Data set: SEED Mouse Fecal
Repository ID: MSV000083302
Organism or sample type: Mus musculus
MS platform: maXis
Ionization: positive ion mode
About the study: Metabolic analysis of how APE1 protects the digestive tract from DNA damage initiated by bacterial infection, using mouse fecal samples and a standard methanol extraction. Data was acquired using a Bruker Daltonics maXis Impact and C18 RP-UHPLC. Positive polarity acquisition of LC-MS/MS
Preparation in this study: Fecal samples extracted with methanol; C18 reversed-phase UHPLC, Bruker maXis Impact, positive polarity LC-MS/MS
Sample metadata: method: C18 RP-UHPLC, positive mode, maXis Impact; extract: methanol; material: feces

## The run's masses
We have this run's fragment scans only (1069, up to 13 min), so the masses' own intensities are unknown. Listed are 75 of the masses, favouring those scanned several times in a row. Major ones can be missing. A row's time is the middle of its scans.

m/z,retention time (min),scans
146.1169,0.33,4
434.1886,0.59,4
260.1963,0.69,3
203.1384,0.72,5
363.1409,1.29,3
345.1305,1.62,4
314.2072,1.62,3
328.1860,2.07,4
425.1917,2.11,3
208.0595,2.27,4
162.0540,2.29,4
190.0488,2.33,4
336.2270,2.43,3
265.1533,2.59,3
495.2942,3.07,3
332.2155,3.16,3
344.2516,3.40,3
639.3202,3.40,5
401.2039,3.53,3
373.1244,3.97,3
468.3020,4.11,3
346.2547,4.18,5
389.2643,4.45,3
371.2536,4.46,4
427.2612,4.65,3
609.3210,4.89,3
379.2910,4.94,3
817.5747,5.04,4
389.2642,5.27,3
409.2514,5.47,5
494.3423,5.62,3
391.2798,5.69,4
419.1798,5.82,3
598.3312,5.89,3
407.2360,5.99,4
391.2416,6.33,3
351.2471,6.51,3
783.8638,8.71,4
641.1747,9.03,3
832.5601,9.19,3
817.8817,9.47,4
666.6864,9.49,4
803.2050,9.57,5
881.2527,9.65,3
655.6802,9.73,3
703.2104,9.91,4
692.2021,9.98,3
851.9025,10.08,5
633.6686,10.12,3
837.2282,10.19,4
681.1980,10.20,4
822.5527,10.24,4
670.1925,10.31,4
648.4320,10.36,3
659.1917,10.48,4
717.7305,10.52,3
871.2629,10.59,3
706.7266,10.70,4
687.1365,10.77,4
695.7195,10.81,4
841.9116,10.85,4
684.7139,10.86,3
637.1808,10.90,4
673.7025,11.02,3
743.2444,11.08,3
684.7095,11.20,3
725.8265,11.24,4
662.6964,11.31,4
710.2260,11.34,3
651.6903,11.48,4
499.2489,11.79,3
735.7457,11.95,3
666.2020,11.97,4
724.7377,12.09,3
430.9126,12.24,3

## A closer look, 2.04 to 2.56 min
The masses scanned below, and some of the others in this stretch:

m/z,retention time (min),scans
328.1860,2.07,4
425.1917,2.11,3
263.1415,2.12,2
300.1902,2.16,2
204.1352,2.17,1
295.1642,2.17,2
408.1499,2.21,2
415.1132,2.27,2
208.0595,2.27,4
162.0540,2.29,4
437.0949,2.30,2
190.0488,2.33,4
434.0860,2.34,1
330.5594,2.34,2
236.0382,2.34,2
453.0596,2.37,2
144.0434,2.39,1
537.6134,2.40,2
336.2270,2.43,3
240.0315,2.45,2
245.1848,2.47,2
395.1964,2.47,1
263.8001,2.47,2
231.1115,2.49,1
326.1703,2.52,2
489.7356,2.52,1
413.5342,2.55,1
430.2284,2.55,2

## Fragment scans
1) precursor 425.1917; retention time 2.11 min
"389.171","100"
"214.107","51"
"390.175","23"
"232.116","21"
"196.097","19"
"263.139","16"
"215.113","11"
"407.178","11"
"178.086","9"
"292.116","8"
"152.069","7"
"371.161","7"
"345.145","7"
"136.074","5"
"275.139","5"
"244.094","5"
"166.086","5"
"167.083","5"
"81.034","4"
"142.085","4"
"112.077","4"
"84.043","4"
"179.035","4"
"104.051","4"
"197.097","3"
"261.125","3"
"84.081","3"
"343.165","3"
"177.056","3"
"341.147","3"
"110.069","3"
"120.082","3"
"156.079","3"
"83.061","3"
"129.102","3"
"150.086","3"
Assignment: C20H29N2O8+; most likely C20H28N2O8 as [M+H]+. No structure assigned. Estimated probability 0.96. Likely class: Carboxylic acids and derivatives.
Peaks:
- 81.034 C5H5O+
- 136.074 C8H10NO+
- 142.085 C7H12NO2+
- 152.069 C8H10NO2+
- 166.086 C9H12NO2+
- 167.083 C13H11+
- 178.086 C10H12NO2+
- 196.097 C10H14NO3+
- 214.107 C10H16NO4+
- 232.116 C10H18NO5+
- 244.094 C14H14NO3+
- 263.139 C14H19N2O3+
- 275.139 C15H19N2O3+
- 292.116 C15H18NO5+
- 345.145 C18H21N2O5+
- 371.161 C20H23N2O5+ loss of 3 H2O
- 389.171 C20H25N2O6+ loss of 2 H2O
- 407.178 C20H27N2O7+ loss of H2O
Possible structures for C20H28N2O8 [M+H]+ (probability):
- O=C(O)C(Cc1ccccc1)NC(=O)C1CCCN1CC(=O)C(O)C(O)C(O)CO (in silico) (18%)
- O=C(O)C(Cc1ccccc1)NC(=O)C1CCCN1CC1(O)OC(CO)C(O)C1O (in silico) (6%)
- none of these (76%)

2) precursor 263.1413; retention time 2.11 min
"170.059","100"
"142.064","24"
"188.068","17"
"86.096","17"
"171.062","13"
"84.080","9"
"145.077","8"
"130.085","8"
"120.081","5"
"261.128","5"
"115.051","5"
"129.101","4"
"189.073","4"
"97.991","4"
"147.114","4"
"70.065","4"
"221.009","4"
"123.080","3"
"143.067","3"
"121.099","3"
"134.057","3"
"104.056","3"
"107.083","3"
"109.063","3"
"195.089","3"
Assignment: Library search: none. No confident formula. Low-mass fragments fit 86.096 C5H12N+, 84.080 C5H10N+.

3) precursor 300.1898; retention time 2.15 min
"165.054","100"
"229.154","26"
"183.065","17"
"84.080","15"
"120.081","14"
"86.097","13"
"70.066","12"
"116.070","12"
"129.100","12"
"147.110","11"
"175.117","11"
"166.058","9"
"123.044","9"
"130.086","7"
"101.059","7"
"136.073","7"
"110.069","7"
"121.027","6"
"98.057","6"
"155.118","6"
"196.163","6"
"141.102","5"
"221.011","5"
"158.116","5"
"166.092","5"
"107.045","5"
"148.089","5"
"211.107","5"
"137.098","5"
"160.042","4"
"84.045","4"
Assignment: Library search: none. No confident formula. Low-mass fragments fit 147.110 C6H15N2O2+, 116.070 C5H10NO2+, 86.097 C5H12N+, 84.080 C5H10N+, 70.066 C4H8N+.

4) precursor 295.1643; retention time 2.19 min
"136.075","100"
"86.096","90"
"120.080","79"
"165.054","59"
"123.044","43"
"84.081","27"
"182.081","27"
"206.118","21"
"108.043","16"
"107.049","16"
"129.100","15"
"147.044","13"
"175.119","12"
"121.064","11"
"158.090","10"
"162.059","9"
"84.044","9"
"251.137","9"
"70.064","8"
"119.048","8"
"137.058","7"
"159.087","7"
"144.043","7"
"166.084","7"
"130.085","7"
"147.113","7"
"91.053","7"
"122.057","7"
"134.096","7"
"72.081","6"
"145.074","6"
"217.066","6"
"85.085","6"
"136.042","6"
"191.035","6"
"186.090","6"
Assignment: Tentatively H-Leu-Tyr-OH, CC(C)CC(N)C(=O)NC(Cc1ccc(O)cc1)C(=O)O or a related isomer (C15H22N2O4, [M+H]+). Estimated probability 0.53. Likely class: Carboxylic acids and derivatives.
Peaks:
- 70.064 C4H8N+
- 72.081 C4H10N+
- 84.044 C4H6NO+
- 84.081 C5H10N+
- 86.096 C5H12N+
- 91.053 C7H7+
- 107.049 C7H7O+
- 108.043 C6H6NO+
- 119.048 C8H7O+
- 120.080 C8H10N+
- 121.064 C8H9O+
- 123.044 C7H7O2+
- 130.085 C6H12NO2+
- 134.096 C9H12N+
- 136.075 C8H10NO+
- 137.058 C8H9O2+
- 144.043 C9H6NO+
- 145.074 C9H9N2+
- 147.044 C9H7O2+
- 147.113 C6H15N2O2+
- 165.054 C9H9O3+
- 166.084 C9H12NO2+
- 182.081 C9H12NO3+
- 186.090 C12H12NO+
- 206.118 C12H16NO2+ loss of C3H7NO2
- 251.137 C13H19N2O3+ loss of C2H4O

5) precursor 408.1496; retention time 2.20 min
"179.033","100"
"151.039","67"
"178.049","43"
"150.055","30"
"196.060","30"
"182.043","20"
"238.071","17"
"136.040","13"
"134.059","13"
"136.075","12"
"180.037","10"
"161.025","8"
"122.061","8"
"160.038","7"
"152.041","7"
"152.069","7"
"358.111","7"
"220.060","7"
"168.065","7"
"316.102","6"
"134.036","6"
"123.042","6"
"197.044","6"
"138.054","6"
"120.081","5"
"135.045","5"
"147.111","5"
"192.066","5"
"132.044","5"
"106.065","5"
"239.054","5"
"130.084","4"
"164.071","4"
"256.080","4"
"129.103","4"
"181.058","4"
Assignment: C16H26NO11+; most likely C16H25NO11 as [M+H]+. No structure assigned. Estimated probability 0.86. Likely class: Organooxygen compounds.
Peaks:
- 106.065 C7H8N+
- 120.081 C8H10N+
- 122.061 C7H8NO+
- 123.042 C7H7O2+
- 132.044 C8H6NO+
- 134.059 C8H8NO+
- 135.045 C8H7O2+
- 136.040 C7H6NO2+
- 136.075 C8H10NO+
- 138.054 C7H8NO2+
- 150.055 C8H8NO2+
- 151.039 C8H7O3+
- 152.069 C8H10NO2+
- 160.038 C9H6NO2+
- 164.071 C9H10NO2+
- 168.065 C8H10NO3+
- 178.049 C9H8NO3+
- 179.033 C9H7O4+
- 182.043 C8H8NO4+
- 192.066 C10H10NO3+
- 196.060 C9H10NO4+
- 197.044 C9H9O5+
- 220.060 C11H10NO4+
- 256.080 C11H14NO6+
- 316.102 C13H18NO8+ loss of C3H8O3
- 358.111 C15H20NO9+
Possible structures for C16H25NO11 [M+H]+ (probability):
- COC1(C(=O)O)CC(O)C(NC(C)=O)C(C(OC(C)=O)C(O)COC(C)=O)O1 (in silico) (7%)
- COC1(C(=O)O)CC(OC(C)=O)C(NC(C)=O)C(C(O)C(O)COC(C)=O)O1 (3%)
- none of these (90%)

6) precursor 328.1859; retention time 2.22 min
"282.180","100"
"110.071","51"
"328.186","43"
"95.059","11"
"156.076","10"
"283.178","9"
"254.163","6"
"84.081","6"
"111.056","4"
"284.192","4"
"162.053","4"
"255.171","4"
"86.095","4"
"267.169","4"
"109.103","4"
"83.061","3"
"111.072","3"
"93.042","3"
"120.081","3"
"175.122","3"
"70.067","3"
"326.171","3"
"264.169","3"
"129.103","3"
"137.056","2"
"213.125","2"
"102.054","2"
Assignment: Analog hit: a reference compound | CCCCCCCCC(=O)NC(Cc1c[nH]cn1)C(=O)O | [M+H]+ | delta +31.9898 | +O2. So [M+H]+ of C15H25N3O5. The scaffold is a hypothesis.
Peaks:
- 83.061 C4H7N2+
- 84.081 C5H10N+
- 86.095 C5H12N+
- 95.059 C5H7N2+
- 102.054 C4H8NO2+
- 110.071 C5H8N3+
- 111.056 C5H7N2O+
- 120.081 C8H10N+
- 129.103 C6H13N2O+
- 156.076 C6H10N3O2+
- 255.171 C13H23N2O3+ loss of C2H3NO2
- 264.169 C14H22N3O2+ loss of CH2O2 + H2O
- 267.169 C14H23N2O3+ loss of CH3NO2
- 282.180 C14H24N3O3+ loss of CH2O2
- 328.186 C15H26N3O5+ (precursor)

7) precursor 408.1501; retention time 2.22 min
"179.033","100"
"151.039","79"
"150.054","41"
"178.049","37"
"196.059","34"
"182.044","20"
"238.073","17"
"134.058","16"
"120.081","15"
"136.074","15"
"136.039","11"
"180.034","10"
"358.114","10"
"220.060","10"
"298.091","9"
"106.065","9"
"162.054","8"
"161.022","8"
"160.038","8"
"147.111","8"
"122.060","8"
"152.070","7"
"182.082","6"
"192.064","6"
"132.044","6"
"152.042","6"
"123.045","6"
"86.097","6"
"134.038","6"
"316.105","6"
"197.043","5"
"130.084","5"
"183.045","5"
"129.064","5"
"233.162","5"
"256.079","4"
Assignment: C16H26NO11+; most likely C16H25NO11 as [M+H]+. No structure assigned. Estimated probability 0.85. Likely class: Organooxygen compounds.
Peaks:
- 86.097 C5H12N+
- 106.065 C7H8N+
- 120.081 C8H10N+
- 122.060 C7H8NO+
- 123.045 C7H7O2+
- 130.084 C6H12NO2+
- 132.044 C8H6NO+
- 134.058 C8H8NO+
- 136.039 C7H6NO2+
- 136.074 C8H10NO+
- 150.054 C8H8NO2+
- 151.039 C8H7O3+
- 152.070 C8H10NO2+
- 160.038 C9H6NO2+
- 161.022 C9H5O3+
- 162.054 C9H8NO2+
- 178.049 C9H8NO3+
- 179.033 C9H7O4+
- 182.044 C8H8NO4+
- 192.064 C10H10NO3+
- 196.059 C9H10NO4+
- 197.043 C9H9O5+
- 220.060 C11H10NO4+
- 256.079 C11H14NO6+
- 298.091 C13H16NO7+
- 358.114 C15H20NO9+
Possible structures for C16H25NO11 [M+H]+ (probability):
- COC1(C(=O)O)CC(O)C(NC(C)=O)C(C(OC(C)=O)C(O)COC(C)=O)O1 (in silico) (7%)
- COC1(C(=O)O)CC(OC(C)=O)C(NC(C)=O)C(C(O)C(O)COC(C)=O)O1 (3%)
- none of these (90%)

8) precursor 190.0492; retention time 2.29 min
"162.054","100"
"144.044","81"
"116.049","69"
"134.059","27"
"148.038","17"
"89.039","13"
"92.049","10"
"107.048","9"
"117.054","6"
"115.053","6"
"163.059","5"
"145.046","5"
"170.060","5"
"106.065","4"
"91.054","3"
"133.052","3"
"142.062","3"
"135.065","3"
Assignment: [M+H]+ of C10H7NO3; best candidate, uncertain: Kynurenic acid, O=C(O)c1cc(=O)c2ccccc2[nH]1. Estimated probability 0.68. Likely class: Quinolines and derivatives.
Peaks:
- 89.039 C7H5+
- 92.049 C6H6N+ loss of C4H2O3
- 106.065 C7H8N+ loss of C3O3
- 107.048 C7H7O+ loss of C3HNO2
- 115.053 C9H7+ loss of CHNO3
- 116.049 C8H6N+ loss of C2H2O3
- 134.059 C8H8NO+ loss of C2O2
- 144.044 C9H6NO+ loss of CH2O2
- 148.038 C8H6NO2+ loss of C2H2O
- 162.054 C9H8NO2+ loss of CO
Possible structures for C10H7NO3 [M+H]+ (probability):
- Kynurenic acid, O=C(O)c1cc(=O)c2ccccc2[nH]1 (68%)
- 8-hydroxy-2-quinolinecarboxylic acid, O=C(O)c1ccc2cccc(O)c2n1 (5%)
- none of these (27%)

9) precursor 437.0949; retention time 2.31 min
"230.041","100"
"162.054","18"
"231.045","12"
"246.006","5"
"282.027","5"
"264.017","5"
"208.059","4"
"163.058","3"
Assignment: Tentative composition C20H18N2NaO8+. Estimated probability 0.87.
Peaks:
- 162.054 C9H8NO2+
- 208.059 C10H10NO4+

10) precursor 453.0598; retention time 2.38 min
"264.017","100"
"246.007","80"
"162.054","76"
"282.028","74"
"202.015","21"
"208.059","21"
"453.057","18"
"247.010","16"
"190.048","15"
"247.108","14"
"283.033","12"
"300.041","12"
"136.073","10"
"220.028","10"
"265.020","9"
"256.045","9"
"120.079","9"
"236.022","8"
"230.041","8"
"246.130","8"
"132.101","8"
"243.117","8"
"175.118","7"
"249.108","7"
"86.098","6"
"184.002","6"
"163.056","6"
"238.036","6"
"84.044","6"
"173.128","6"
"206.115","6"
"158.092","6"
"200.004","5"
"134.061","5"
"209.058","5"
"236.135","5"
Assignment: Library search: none. Formula candidates: C18H17N2O10S+, score 0.20. Low-mass fragments fit 84.044 C4H6NO+.

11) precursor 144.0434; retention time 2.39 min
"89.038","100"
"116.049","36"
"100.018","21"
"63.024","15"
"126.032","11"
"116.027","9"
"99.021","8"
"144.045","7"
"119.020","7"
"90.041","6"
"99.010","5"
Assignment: The ion is C9H6NO+. Estimated probability 1.00.
Peaks:
- 89.038 C7H5+ loss of C2HNO
- 116.049 C8H6N+ loss of CO
- 144.045 C9H6NO+ (precursor)

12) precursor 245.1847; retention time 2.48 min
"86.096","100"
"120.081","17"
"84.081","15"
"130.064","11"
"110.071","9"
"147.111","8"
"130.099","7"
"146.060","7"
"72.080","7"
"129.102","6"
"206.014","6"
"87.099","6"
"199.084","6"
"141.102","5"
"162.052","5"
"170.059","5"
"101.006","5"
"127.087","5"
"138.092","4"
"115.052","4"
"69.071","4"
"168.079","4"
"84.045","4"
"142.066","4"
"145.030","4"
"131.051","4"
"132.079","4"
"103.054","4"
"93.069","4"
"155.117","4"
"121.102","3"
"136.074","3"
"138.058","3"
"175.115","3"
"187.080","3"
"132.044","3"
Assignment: C12H25N2O3+; most likely C12H24N2O3 as [M+H]+. No structure assigned. Estimated probability 0.82. Likely class: Carboxylic acids and derivatives.
Peaks:
- 72.080 C4H10N+
- 84.081 C5H10N+
- 86.096 C5H12N+
- 115.052 C9H7+
- 120.081 C8H10N+
- 127.087 C6H11N2O+
- 129.102 C6H13N2O+
- 130.064 C9H8N+
- 141.102 C7H13N2O+
- 147.111 C6H15N2O2+ loss of C6H10O

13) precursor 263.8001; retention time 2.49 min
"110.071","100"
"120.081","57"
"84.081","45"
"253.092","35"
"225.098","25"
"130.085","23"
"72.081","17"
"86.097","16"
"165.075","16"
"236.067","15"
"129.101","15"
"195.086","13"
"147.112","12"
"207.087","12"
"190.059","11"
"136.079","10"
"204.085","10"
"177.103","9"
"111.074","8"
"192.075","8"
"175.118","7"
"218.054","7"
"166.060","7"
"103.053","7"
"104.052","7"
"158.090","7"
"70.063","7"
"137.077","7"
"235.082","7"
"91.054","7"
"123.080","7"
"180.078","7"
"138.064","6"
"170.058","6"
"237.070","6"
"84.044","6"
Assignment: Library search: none. No confident formula.

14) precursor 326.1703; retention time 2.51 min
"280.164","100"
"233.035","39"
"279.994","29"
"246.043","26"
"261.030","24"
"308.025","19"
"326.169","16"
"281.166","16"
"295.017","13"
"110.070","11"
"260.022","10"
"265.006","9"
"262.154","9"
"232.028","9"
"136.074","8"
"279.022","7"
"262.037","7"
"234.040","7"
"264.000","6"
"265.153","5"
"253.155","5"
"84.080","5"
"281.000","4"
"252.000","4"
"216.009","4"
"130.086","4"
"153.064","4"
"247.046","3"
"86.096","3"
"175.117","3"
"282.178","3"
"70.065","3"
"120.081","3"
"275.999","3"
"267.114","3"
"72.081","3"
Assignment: Tentative composition C15H24N3O5+. A better scan would help confirm this. Much of the strong signal is not assigned to this ion.

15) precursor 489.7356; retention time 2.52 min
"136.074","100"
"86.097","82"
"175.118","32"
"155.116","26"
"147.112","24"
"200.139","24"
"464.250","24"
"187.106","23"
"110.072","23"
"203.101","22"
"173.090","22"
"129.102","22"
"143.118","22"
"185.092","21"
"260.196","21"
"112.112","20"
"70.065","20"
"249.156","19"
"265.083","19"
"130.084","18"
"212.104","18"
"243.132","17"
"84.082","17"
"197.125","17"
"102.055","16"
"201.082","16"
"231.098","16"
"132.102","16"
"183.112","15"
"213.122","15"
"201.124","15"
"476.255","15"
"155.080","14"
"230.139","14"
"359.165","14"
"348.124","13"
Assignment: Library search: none. No confident formula. Low-mass fragments fit 112.112 C7H14N+, 102.055 C4H8NO2+, 86.097 C5H12N+, 84.082 C5H10N+, 70.065 C4H8N+.

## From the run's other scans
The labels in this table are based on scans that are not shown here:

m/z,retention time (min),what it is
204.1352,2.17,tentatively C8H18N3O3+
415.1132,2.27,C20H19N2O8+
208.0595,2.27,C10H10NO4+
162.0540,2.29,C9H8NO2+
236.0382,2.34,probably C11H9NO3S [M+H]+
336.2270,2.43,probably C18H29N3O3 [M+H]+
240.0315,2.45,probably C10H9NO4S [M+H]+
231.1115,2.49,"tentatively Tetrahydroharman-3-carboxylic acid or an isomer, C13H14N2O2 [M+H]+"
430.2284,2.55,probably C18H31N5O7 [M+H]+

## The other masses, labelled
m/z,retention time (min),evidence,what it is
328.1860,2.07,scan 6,probably C15H25N3O5 [M+H]+
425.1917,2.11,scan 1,probably C20H28N2O8 [M+H]+
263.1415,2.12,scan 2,unassigned
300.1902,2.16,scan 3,unassigned
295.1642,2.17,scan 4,"tentatively H-Leu-Tyr-OH or an isomer, C15H22N2O4 [M+H]+"
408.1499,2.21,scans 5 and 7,probably C16H25NO11 [M+H]+
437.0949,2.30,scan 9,tentatively C20H18N2NaO8+
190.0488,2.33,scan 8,"tentatively Kynurenic acid, C10H7NO3 [M+H]+"
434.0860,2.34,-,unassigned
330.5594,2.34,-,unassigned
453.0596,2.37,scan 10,unassigned
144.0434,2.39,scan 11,C9H6NO+
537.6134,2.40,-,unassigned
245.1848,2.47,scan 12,probably C12H24N2O3 [M+H]+
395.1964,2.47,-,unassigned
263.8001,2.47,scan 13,unassigned
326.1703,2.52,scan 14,tentatively C15H24N3O5+ (the spectrum may be mixed)
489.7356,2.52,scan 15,unassigned
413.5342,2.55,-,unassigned